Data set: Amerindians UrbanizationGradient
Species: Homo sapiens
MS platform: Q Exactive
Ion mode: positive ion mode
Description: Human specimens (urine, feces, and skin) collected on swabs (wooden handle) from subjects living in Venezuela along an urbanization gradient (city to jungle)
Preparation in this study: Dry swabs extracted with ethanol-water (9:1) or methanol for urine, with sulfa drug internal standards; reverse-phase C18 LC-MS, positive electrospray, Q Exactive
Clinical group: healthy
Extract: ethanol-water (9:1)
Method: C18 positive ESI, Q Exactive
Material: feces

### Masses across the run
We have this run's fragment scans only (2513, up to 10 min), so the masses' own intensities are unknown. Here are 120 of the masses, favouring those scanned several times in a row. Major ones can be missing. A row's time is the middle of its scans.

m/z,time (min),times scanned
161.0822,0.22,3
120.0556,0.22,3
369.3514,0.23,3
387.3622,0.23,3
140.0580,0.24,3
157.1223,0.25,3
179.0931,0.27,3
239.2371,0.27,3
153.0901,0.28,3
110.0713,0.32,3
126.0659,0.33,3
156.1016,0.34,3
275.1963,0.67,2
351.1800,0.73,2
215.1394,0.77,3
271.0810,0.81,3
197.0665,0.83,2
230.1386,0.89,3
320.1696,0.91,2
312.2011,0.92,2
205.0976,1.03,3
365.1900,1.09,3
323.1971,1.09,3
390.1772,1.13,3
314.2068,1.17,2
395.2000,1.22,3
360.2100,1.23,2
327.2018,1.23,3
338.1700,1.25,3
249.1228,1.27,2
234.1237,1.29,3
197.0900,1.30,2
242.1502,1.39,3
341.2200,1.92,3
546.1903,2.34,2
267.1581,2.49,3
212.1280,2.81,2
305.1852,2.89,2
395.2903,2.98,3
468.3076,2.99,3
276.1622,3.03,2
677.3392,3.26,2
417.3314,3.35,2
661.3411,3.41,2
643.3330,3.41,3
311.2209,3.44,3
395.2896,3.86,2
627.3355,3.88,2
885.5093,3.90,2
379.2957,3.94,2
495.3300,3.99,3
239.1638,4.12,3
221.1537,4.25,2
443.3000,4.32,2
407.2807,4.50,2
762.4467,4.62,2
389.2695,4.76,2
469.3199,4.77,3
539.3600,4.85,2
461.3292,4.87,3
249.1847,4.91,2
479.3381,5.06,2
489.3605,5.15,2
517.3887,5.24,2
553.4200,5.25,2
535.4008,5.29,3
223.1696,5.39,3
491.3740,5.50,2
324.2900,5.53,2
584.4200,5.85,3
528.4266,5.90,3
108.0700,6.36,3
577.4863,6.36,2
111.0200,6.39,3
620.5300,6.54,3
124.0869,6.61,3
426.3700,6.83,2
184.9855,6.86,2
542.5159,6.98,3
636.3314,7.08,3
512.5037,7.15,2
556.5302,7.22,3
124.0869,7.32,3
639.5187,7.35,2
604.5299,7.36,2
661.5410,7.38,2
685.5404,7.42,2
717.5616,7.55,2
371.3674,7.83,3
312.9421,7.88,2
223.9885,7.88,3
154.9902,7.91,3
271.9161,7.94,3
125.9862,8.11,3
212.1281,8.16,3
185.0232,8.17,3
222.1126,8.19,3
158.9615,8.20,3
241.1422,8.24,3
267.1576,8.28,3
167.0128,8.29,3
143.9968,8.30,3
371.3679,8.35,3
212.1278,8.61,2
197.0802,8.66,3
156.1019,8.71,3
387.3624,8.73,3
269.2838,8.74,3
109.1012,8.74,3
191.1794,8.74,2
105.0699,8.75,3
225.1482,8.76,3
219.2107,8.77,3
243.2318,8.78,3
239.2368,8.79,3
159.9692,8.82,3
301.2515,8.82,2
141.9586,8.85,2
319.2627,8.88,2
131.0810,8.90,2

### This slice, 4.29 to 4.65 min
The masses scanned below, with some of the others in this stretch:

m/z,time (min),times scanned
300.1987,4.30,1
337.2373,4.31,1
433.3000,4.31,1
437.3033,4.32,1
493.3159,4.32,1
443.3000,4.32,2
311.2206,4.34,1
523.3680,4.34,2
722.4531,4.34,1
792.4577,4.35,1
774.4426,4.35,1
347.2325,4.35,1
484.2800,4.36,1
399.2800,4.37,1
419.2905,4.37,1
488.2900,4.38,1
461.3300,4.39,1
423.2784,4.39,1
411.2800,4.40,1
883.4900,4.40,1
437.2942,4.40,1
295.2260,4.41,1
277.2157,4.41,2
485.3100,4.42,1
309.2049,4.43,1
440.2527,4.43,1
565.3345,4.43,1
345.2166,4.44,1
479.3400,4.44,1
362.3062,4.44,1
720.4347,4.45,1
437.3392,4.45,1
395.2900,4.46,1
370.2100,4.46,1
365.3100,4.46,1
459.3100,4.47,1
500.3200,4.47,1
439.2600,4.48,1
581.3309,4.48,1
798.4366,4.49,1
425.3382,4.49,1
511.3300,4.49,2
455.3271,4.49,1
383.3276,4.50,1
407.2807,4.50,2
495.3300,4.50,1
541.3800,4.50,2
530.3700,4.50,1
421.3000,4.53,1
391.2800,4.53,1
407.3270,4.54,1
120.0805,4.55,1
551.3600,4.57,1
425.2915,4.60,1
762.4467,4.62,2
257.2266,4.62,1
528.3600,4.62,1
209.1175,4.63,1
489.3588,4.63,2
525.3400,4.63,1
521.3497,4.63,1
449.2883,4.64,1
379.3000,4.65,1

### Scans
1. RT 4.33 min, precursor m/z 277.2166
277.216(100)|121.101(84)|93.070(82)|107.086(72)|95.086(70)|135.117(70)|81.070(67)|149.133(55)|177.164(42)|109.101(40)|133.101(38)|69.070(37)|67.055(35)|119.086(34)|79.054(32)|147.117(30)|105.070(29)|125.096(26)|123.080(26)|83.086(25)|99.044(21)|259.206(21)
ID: Best ion formula, uncertain: C18H29O2+. Confidence 0.80.
Peak formulas, by exact mass: 67.055 C5H7+ | 69.070 C5H9+ | 79.054 C6H7+ | 81.070 C6H9+ | 83.086 C6H11+ | 93.070 C7H9+ | 95.086 C7H11+ | 99.044 C5H7O2+ | 105.070 C8H9+ | 107.086 C8H11+ | 109.101 C8H13+ | 119.086 C9H11+ | 123.080 C8H11O+ | 125.096 C8H13O+ | 135.117 C10H15+ | 147.117 C11H15+ | 149.133 C11H17+ | 177.164 C13H21+ | 259.206 C18H27O+ loss of H2O | 277.216 precursor

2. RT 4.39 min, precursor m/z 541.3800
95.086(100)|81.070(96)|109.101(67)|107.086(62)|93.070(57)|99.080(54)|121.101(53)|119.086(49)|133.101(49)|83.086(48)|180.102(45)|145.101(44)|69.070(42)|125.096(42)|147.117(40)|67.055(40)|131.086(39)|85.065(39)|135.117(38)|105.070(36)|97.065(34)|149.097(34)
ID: Small ions: 149.097 C10H13O+, 147.117 C11H15+, 145.101 C11H13+, 135.117 C10H15+, 131.086 C10H11+, 119.086 C9H11+, 109.101 C8H13+, 107.086 C8H11+, 105.070 C8H9+, 95.086 C7H11+, 93.070 C7H9+, 83.086 C6H11+, 81.070 C6H9+, 69.070 C5H9+, 67.055 C5H7+.

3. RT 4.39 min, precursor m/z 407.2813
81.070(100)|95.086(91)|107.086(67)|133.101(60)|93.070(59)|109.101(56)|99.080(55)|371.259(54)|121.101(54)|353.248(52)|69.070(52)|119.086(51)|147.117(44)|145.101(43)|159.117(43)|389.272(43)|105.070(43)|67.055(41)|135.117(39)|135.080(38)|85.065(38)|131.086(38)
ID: Composition C24H39O5+; not identified further. Confidence 1.00. Likely class: Steroids and steroid derivatives.
Peak formulas, by exact mass: 67.055 C5H7+ | 69.070 C5H9+ | 81.070 C6H9+ | 85.065 C5H9O+ | 93.070 C7H9+ | 95.086 C7H11+ | 99.080 C6H11O+ | 105.070 C8H9+ | 107.086 C8H11+ | 109.101 C8H13+ | 119.086 C9H11+ | 131.086 C10H11+ | 135.080 C9H11O+ | 135.117 C10H15+ | 145.101 C11H13+ | 147.117 C11H15+ | 159.117 C12H15+ | 353.248 C24H33O2+ loss of 3 H2O | 371.259 C24H35O3+ loss of 2 H2O

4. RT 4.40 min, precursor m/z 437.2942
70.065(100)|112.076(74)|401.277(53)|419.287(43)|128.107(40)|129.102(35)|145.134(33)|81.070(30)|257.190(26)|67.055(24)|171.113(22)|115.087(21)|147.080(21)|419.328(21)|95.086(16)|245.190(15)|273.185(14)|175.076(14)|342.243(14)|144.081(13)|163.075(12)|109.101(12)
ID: Small ions: 144.081 C10H10N+, 115.087 C5H11N2O+, 109.101 C8H13+, 95.086 C7H11+, 81.070 C6H9+, 70.065 C4H8N+, 67.055 C5H7+.

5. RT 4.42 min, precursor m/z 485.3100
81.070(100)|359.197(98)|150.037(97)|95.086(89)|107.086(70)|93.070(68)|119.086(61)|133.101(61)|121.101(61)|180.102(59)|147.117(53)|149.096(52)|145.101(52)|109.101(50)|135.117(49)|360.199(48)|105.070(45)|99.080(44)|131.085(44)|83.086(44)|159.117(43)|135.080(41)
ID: C26H45O8+; most likely C26H44O8 as [M+H]+. No structure assigned. Confidence 0.86.
Peak formulas, by exact mass: 81.070 C6H9+ | 83.086 C6H11+ | 93.070 C7H9+ | 95.086 C7H11+ | 99.080 C6H11O+ | 105.070 C8H9+ | 107.086 C8H11+ | 109.101 C8H13+ | 119.086 C9H11+ | 131.085 C10H11+ | 135.080 C9H11O+ | 135.117 C10H15+ | 145.101 C11H13+ | 147.117 C11H15+ | 149.096 C10H13O+ | 159.117 C12H15+

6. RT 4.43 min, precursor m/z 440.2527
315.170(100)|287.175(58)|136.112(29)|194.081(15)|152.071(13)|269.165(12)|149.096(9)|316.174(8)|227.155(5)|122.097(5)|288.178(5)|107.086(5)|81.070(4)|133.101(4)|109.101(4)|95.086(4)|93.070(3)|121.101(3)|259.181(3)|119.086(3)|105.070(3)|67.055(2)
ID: Small ions: 136.112 C9H14N+, 122.097 C8H12N+.

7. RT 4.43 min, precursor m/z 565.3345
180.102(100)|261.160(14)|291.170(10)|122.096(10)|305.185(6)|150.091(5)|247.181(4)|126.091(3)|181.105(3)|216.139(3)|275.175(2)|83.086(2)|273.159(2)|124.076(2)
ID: Best ion formula, uncertain: C32H45N4O5+. This scan alone may not settle the call. Confidence 0.67.
Peak formulas, by exact mass: 122.096 C8H12N+ | 150.091 C9H12NO+ | 180.102 C10H14NO2+ | 261.160 C15H21N2O2+ | 291.170 C16H23N2O3+ | 305.185 C17H25N2O3+

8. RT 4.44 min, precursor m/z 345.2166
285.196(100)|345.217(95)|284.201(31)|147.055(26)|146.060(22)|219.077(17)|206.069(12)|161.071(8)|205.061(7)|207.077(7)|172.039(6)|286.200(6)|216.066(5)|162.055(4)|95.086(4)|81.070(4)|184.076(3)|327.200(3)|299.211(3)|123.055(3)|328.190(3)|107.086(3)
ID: C20H29N2O3+; most likely C20H28N2O3 as [M+H]+. No structure assigned. Confidence 0.85.
Peak formulas, by exact mass: 146.060 C9H8NO+ | 147.055 C8H7N2O+ | 161.071 C9H9N2O+ | 162.055 C9H8NO2+ | 172.039 C10H6NO2+ | 205.061 C10H9N2O3+ | 206.069 C10H10N2O3+• | 207.077 C10H11N2O3+ | 216.066 C12H10NO3+ | 219.077 C11H11N2O3+ | 284.201 C19H26NO+ loss of CH3NO2 | 285.196 C18H25N2O+ loss of C2H4O2 | 345.217 precursor

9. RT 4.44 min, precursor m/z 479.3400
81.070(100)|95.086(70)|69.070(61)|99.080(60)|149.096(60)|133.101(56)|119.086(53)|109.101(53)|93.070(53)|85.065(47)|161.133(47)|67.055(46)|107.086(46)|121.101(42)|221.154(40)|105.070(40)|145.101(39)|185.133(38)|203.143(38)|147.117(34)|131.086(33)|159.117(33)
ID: C28H47O6+; most likely C28H46O6 as [M+H]+. No structure assigned. Confidence 0.83.
Peak formulas, by exact mass: 67.055 C5H7+ | 69.070 C5H9+ | 81.070 C6H9+ | 85.065 C5H9O+ | 93.070 C7H9+ | 95.086 C7H11+ | 99.080 C6H11O+ | 105.070 C8H9+ | 107.086 C8H11+ | 109.101 C8H13+ | 119.086 C9H11+ | 131.086 C10H11+ | 145.101 C11H13+ | 147.117 C11H15+ | 149.096 C10H13O+ | 159.117 C12H15+ | 161.133 C12H17+ | 185.133 C14H17+ | 203.143 C14H19O+ | 221.154 C14H21O2+

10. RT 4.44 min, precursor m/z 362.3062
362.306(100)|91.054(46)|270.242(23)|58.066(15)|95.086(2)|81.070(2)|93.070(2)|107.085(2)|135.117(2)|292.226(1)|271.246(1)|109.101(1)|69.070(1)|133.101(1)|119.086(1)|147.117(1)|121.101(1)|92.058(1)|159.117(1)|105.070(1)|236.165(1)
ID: [M]+ of C23H40NO2; probably C[N+](C)(CCCCCCCCCCCCCC(=O)O)Cc1ccccc1 or a near isomer. Confidence 0.74. Likely class: Benzene and substituted derivatives.
Peak formulas, by exact mass: 58.066 C3H8N+ | 81.070 C6H9+ | 91.054 C7H7+ | 95.086 C7H11+ | 270.242 C16H32NO2+ loss of C7H8 | 362.306 precursor

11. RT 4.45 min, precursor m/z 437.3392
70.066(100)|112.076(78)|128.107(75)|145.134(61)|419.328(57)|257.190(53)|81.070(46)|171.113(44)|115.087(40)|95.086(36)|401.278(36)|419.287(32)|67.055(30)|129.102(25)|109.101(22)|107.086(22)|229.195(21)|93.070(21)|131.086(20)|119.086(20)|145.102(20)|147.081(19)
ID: C25H45N2O4+; most likely C25H44N2O4 as [M+H]+. No structure assigned. Confidence 0.80.
Peak formulas, by exact mass: 67.055 C5H7+ | 70.066 C4H8N+ | 81.070 C6H9+ | 93.070 C7H9+ | 95.086 C7H11+ | 107.086 C8H11+ | 109.101 C8H13+ | 112.076 C6H10NO+ | 115.087 C5H11N2O+ | 119.086 C9H11+ | 128.107 C7H14NO+ | 129.102 C6H13N2O+ | 131.086 C10H11+ | 145.102 C11H13+ | 145.134 C7H17N2O+ | 147.081 C10H11O+ | 171.113 C8H15N2O2+ | 229.195 C17H25+ | 419.328 C25H43N2O3+ loss of H2O

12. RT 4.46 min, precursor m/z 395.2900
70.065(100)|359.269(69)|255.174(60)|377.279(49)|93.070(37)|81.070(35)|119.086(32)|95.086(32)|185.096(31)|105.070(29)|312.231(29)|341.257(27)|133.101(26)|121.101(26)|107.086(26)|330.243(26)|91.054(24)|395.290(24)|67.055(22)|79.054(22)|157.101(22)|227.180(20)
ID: Level 4: C22H38N2O4 | [M+H]+.
Peak formulas, by exact mass: 67.055 C5H7+ | 70.065 C4H8N+ | 79.054 C6H7+ | 81.070 C6H9+ | 91.054 C7H7+ | 93.070 C7H9+ | 95.086 C7H11+ | 105.070 C8H9+ | 107.086 C8H11+ | 119.086 C9H11+ | 157.101 C12H13+ | 185.096 C13H13O+ | 312.231 C21H30NO+ | 330.243 C21H32NO2+ | 341.257 C22H33N2O+ loss of 3 H2O | 359.269 C22H35N2O2+ loss of 2 H2O | 377.279 C22H37N2O3+ loss of H2O | 395.290 precursor

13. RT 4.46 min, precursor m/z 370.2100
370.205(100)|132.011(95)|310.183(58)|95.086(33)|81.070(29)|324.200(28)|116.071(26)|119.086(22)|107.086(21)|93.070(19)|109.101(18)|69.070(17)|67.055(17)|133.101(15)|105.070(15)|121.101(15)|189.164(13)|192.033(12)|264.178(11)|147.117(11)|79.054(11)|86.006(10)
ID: Small ions: 147.117 C11H15+, 119.086 C9H11+, 116.071 C5H10NO2+, 109.101 C8H13+, 107.086 C8H11+, 105.070 C8H9+, 95.086 C7H11+, 93.070 C7H9+, 81.070 C6H9+, 79.054 C6H7+, 69.070 C5H9+, 67.055 C5H7+.

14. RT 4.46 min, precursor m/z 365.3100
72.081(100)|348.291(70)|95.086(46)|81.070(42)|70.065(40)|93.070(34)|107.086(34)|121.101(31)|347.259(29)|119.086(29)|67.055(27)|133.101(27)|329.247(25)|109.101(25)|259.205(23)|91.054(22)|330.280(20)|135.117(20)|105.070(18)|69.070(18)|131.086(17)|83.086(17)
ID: Small ions: 135.117 C10H15+, 131.086 C10H11+, 119.086 C9H11+, 109.101 C8H13+, 107.086 C8H11+, 105.070 C8H9+, 95.086 C7H11+, 93.070 C7H9+, 91.054 C7H7+, 83.086 C6H11+, 81.070 C6H9+, 72.081 C4H10N+, 70.065 C4H8N+, 69.070 C5H9+, 67.055 C5H7+.

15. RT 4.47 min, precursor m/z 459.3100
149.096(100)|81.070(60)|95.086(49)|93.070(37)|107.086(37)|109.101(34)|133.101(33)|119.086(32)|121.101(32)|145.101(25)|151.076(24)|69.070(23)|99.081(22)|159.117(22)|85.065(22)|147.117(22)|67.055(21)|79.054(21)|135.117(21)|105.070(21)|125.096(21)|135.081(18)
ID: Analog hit: alisol A 24-acetate | CC(=O)OC(C(O)CC(C)C1=C2CC(O)C3C4(C)CCC(=O)C(C)(C)C4CCC3(C)C2(C)CC1)C(C)(C)O | [M+H-H2O]+ | delta -56.0626 | -C4H8. (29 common, 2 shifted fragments) Ion formula C28H43O5+. The link is tentative.
Peak formulas, by exact mass: 67.055 C5H7+ | 69.070 C5H9+ | 79.054 C6H7+ | 81.070 C6H9+ | 93.070 C7H9+ | 95.086 C7H11+ | 105.070 C8H9+ | 107.086 C8H11+ | 109.101 C8H13+ | 119.086 C9H11+ | 125.096 C8H13O+ | 135.081 C9H11O+ | 135.117 C10H15+ | 145.101 C11H13+ | 147.117 C11H15+ | 149.096 C10H13O+ | 159.117 C12H15+

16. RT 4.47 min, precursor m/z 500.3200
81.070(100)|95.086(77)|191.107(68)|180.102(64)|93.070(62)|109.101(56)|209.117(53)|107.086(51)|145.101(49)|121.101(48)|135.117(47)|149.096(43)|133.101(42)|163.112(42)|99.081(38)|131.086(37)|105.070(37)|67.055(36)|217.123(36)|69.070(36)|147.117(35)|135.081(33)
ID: Best ion formula, uncertain: C26H46NO8+. Confidence 0.87.
Peak formulas, by exact mass: 67.055 C5H7+ | 69.070 C5H9+ | 81.070 C6H9+ | 93.070 C7H9+ | 95.086 C7H11+ | 99.081 C6H11O+ | 105.070 C8H9+ | 107.086 C8H11+ | 109.101 C8H13+ | 131.086 C10H11+ | 135.081 C9H11O+ | 135.117 C10H15+ | 145.101 C11H13+ | 147.117 C11H15+ | 149.096 C10H13O+ | 163.112 C11H15O+ | 180.102 C10H14NO2+ | 191.107 C12H15O2+ | 209.117 C12H17O3+ | 217.123 C14H17O2+

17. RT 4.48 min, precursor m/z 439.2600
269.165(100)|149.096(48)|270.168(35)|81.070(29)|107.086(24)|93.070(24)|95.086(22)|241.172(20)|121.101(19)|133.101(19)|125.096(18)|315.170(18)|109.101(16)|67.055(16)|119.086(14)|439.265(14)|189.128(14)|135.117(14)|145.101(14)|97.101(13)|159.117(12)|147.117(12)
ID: Small ions: 159.117 C12H15+, 147.117 C11H15+, 145.101 C11H13+, 135.117 C10H15+, 119.086 C9H11+, 109.101 C8H13+, 107.086 C8H11+, 97.101 C7H13+, 95.086 C7H11+, 93.070 C7H9+, 81.070 C6H9+, 67.055 C5H7+.

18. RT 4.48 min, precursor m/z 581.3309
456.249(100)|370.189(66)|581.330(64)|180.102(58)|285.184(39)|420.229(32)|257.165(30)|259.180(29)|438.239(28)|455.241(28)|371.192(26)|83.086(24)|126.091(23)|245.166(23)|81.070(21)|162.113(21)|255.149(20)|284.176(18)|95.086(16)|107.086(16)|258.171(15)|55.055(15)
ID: Small ions: 107.086 C8H11+, 95.086 C7H11+, 83.086 C6H11+, 81.070 C6H9+, 55.055 C4H7+.

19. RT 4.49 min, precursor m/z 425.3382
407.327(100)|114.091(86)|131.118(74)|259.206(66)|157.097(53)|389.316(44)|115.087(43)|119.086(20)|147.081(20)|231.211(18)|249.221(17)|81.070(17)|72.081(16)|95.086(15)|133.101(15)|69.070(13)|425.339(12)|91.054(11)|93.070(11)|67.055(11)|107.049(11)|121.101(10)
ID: Best ion formula, uncertain: C24H45N2O4+. Confidence 0.77.
Peak formulas, by exact mass: 67.055 C5H7+ | 69.070 C5H9+ | 72.081 C4H10N+ | 81.070 C6H9+ | 91.054 C7H7+ | 93.070 C7H9+ | 95.086 C7H11+ | 107.049 C7H7O+ | 114.091 C6H12NO+ | 115.087 C5H11N2O+ | 119.086 C9H11+ | 131.118 C6H15N2O+ | 147.081 C10H11O+ | 157.097 C7H13N2O2+ | 231.211 C17H27+ | 249.221 C17H29O+ | 389.316 C24H41N2O2+ loss of 2 H2O | 407.327 C24H43N2O3+ loss of H2O | 425.339 precursor

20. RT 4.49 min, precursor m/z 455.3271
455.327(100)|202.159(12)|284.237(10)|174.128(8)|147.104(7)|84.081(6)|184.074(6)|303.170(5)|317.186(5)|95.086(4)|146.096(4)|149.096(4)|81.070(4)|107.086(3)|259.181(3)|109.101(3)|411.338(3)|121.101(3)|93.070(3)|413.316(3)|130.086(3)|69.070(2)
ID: Tentative formulas, best first: C28H43N2O3+ 0.42. Precursor loses C2H2O to 413.316, CO2 to 411.338. Small ions: 174.128 C12H16N+, 146.096 C10H12N+, 109.101 C8H13+, 107.086 C8H11+, 95.086 C7H11+, 93.070 C7H9+, 84.081 C5H10N+, 81.070 C6H9+, 69.070 C5H9+.

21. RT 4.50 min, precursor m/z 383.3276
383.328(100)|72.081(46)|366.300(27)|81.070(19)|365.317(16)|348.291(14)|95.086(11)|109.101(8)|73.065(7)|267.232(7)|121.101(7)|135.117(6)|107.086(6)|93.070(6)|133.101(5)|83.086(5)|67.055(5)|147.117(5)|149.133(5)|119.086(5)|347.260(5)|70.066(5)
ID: C22H43N2O3+; most likely C22H42N2O3 as [M+H]+. No structure assigned. Confidence 0.93.
Peak formulas, by exact mass: 67.055 C5H7+ | 70.066 C4H8N+ | 72.081 C4H10N+ | 73.065 C4H9O+ | 81.070 C6H9+ | 83.086 C6H11+ | 93.070 C7H9+ | 95.086 C7H11+ | 107.086 C8H11+ | 109.101 C8H13+ | 119.086 C9H11+ | 135.117 C10H15+ | 147.117 C11H15+ | 149.133 C11H17+ | 267.232 C17H31O2+ | 348.291 C22H38NO2+ loss of H2O + NH3 | 365.317 C22H41N2O2+ loss of H2O | 366.300 C22H40NO3+ loss of NH3 | 383.328 precursor

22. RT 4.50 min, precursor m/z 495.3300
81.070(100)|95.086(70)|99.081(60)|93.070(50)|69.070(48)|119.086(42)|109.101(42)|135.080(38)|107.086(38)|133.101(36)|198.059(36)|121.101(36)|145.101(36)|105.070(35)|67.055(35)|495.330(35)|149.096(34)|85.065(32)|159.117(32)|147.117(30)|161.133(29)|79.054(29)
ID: Composition C28H47O7+; not identified further. Confidence 0.99.
Chance of each structure for C28H46O7 [M+H]+: Pladienolide A, CCC(O)C(C)C1OC1CC(C)C=CC=C(C)C1OC(=O)CC(O)CCC(C)(O)C(O)C=CC1C: 0.10 | CCC(O)C(C)C1OC1CC(C)C=CC=CC1OC(=O)C(C)C(O)CCC(C)(O)C(O)C=CC1C: 0.07 | CCC(O)C(C)C1OC1CC(C)(O)C=CC=C(C)C1OC(=O)CC(O)CCC(C)(O)CC=CC1C: 0.04 | CCC(O)C(C)C1OC1CC(C)C=CC=C(C)C1OC(=O)CC(O)CCC(C)(O)CCC(=O)C1C: 0.03 | not listed: 0.76
Peak formulas, by exact mass: 67.055 C5H7+ | 69.070 C5H9+ | 79.054 C6H7+ | 81.070 C6H9+ | 85.065 C5H9O+ | 93.070 C7H9+ | 95.086 C7H11+ | 99.081 C6H11O+ | 105.070 C8H9+ | 107.086 C8H11+ | 109.101 C8H13+ | 119.086 C9H11+ | 135.080 C9H11O+ | 145.101 C11H13+ | 147.117 C11H15+ | 149.096 C10H13O+ | 159.117 C12H15+ | 161.133 C12H17+ | 495.330 precursor

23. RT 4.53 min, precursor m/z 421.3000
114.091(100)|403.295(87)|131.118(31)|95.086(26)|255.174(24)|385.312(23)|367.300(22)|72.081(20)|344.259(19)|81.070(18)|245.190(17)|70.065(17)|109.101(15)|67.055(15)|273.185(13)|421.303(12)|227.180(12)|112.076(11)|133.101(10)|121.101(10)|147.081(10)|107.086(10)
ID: Small ions: 109.101 C8H13+, 107.086 C8H11+, 95.086 C7H11+, 81.070 C6H9+, 72.081 C4H10N+, 70.065 C4H8N+, 67.055 C5H7+.

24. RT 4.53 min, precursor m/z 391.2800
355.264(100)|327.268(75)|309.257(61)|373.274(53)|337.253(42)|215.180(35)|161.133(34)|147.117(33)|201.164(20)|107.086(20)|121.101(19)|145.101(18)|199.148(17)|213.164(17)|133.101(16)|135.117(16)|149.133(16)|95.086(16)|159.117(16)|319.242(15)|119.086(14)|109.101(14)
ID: Small ions: 161.133 C12H17+, 159.117 C12H15+, 149.133 C11H17+, 147.117 C11H15+, 145.101 C11H13+, 135.117 C10H15+, 119.086 C9H11+, 109.101 C8H13+, 107.086 C8H11+, 95.086 C7H11+.

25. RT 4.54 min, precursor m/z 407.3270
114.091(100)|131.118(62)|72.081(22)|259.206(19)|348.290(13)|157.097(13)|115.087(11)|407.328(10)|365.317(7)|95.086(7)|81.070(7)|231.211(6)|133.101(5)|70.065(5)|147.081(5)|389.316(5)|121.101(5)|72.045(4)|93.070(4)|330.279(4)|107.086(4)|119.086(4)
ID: Composition C24H43N2O3+; not identified further. Confidence 0.92.
Peak formulas, by exact mass: 70.065 C4H8N+ | 72.045 C3H6NO+ | 72.081 C4H10N+ | 81.070 C6H9+ | 93.070 C7H9+ | 95.086 C7H11+ | 107.086 C8H11+ | 114.091 C6H12NO+ | 115.087 C5H11N2O+ | 119.086 C9H11+ | 131.118 C6H15N2O+ | 147.081 C10H11O+ | 157.097 C7H13N2O2+ | 231.211 C17H27+ | 259.206 C18H27O+ | 330.279 C22H36NO+ loss of C2H7NO2 | 348.290 C22H38NO2+ loss of C2H5NO | 365.317 C22H41N2O2+ loss of C2H2O | 389.316 C24H41N2O2+ loss of H2O | 407.328 precursor

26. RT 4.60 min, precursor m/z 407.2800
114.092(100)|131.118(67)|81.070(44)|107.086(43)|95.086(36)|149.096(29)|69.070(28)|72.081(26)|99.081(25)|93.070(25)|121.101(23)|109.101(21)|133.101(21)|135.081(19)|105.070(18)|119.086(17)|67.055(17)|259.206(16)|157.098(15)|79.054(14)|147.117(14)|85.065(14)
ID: Composition C24H39O5+; not identified further. Confidence 1.00.
Peak formulas, by exact mass: 67.055 C5H7+ | 69.070 C5H9+ | 79.054 C6H7+ | 81.070 C6H9+ | 85.065 C5H9O+ | 93.070 C7H9+ | 95.086 C7H11+ | 99.081 C6H11O+ | 105.070 C8H9+ | 107.086 C8H11+ | 109.101 C8H13+ | 119.086 C9H11+ | 135.081 C9H11O+ | 147.117 C11H15+ | 149.096 C10H13O+ | 259.206 C18H27O+

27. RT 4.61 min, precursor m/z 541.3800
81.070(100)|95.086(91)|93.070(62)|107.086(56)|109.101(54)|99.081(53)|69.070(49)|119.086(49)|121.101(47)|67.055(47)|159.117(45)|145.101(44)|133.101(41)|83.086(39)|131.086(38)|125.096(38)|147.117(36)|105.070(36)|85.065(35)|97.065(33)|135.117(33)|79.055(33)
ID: Tentative formulas, best first: C34H54O3P+ 0.09. Small ions: 159.117 C12H15+, 147.117 C11H15+, 145.101 C11H13+, 135.117 C10H15+, 131.086 C10H11+, 119.086 C9H11+, 109.101 C8H13+, 107.086 C8H11+, 105.070 C8H9+, 95.086 C7H11+, 93.070 C7H9+, 83.086 C6H11+, 81.070 C6H9+, 79.055 C6H7+, 69.070 C5H9+, 67.055 C5H7+.

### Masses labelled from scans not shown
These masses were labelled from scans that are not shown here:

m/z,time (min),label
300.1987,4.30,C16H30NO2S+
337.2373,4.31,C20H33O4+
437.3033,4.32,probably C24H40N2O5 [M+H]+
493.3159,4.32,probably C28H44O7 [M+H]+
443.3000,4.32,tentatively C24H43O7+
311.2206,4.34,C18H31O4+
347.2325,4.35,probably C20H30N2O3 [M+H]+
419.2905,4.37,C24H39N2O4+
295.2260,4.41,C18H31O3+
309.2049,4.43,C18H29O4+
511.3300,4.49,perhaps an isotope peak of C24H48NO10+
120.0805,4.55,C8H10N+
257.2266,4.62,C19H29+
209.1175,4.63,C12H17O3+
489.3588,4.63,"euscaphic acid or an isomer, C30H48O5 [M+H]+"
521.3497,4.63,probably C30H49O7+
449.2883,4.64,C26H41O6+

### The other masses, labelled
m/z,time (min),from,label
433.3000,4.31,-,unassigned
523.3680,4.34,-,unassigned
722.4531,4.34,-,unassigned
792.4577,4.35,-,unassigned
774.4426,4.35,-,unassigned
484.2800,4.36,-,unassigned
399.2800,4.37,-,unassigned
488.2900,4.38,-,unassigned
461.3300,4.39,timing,probably [M+H-H2O]+ of the molecule that gives 479.3400 (C28H46O6)
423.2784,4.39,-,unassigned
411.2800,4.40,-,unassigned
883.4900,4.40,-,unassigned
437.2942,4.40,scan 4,unassigned
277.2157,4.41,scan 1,tentatively C18H29O2+
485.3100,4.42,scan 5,probably C26H44O8 [M+H]+
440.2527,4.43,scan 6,unassigned
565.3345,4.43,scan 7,tentatively C32H45N4O5+
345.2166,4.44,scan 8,probably C20H28N2O3 [M+H]+
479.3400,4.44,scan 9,probably C28H46O6 [M+H]+
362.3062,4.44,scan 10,"likely C[N+](C)(CCCCCCCCCCCCCC(=O)O)Cc1ccccc1 or an isomer, C23H40NO2 [M]+"
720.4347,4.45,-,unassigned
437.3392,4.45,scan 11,probably C25H44N2O4 [M+H]+
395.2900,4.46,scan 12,probably C22H38N2O4 [M+H]+
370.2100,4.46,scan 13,unassigned
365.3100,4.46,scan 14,unassigned
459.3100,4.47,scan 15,C28H43O5+
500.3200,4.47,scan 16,tentatively C26H46NO8+
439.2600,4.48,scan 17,unassigned
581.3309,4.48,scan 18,unassigned
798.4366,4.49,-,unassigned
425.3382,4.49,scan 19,tentatively C24H45N2O4+
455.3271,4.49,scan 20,unassigned
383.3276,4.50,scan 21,probably C22H42N2O3 [M+H]+
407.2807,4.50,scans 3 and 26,C24H39O5+
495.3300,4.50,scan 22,C28H47O7+
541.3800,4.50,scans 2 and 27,unassigned
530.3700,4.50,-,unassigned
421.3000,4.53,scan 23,unassigned
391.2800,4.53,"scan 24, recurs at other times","unassigned (perhaps background, or a peak's tail)"
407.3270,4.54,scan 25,C24H43N2O3+
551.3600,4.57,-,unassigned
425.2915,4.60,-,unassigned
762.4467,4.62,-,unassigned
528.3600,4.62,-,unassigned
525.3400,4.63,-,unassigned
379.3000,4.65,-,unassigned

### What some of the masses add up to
- At 4.44 min, 2 masses probably come from one molecule, C28H46O6: 479.3400 [M+H]+ and 461.3300 [M+H-H2O]+.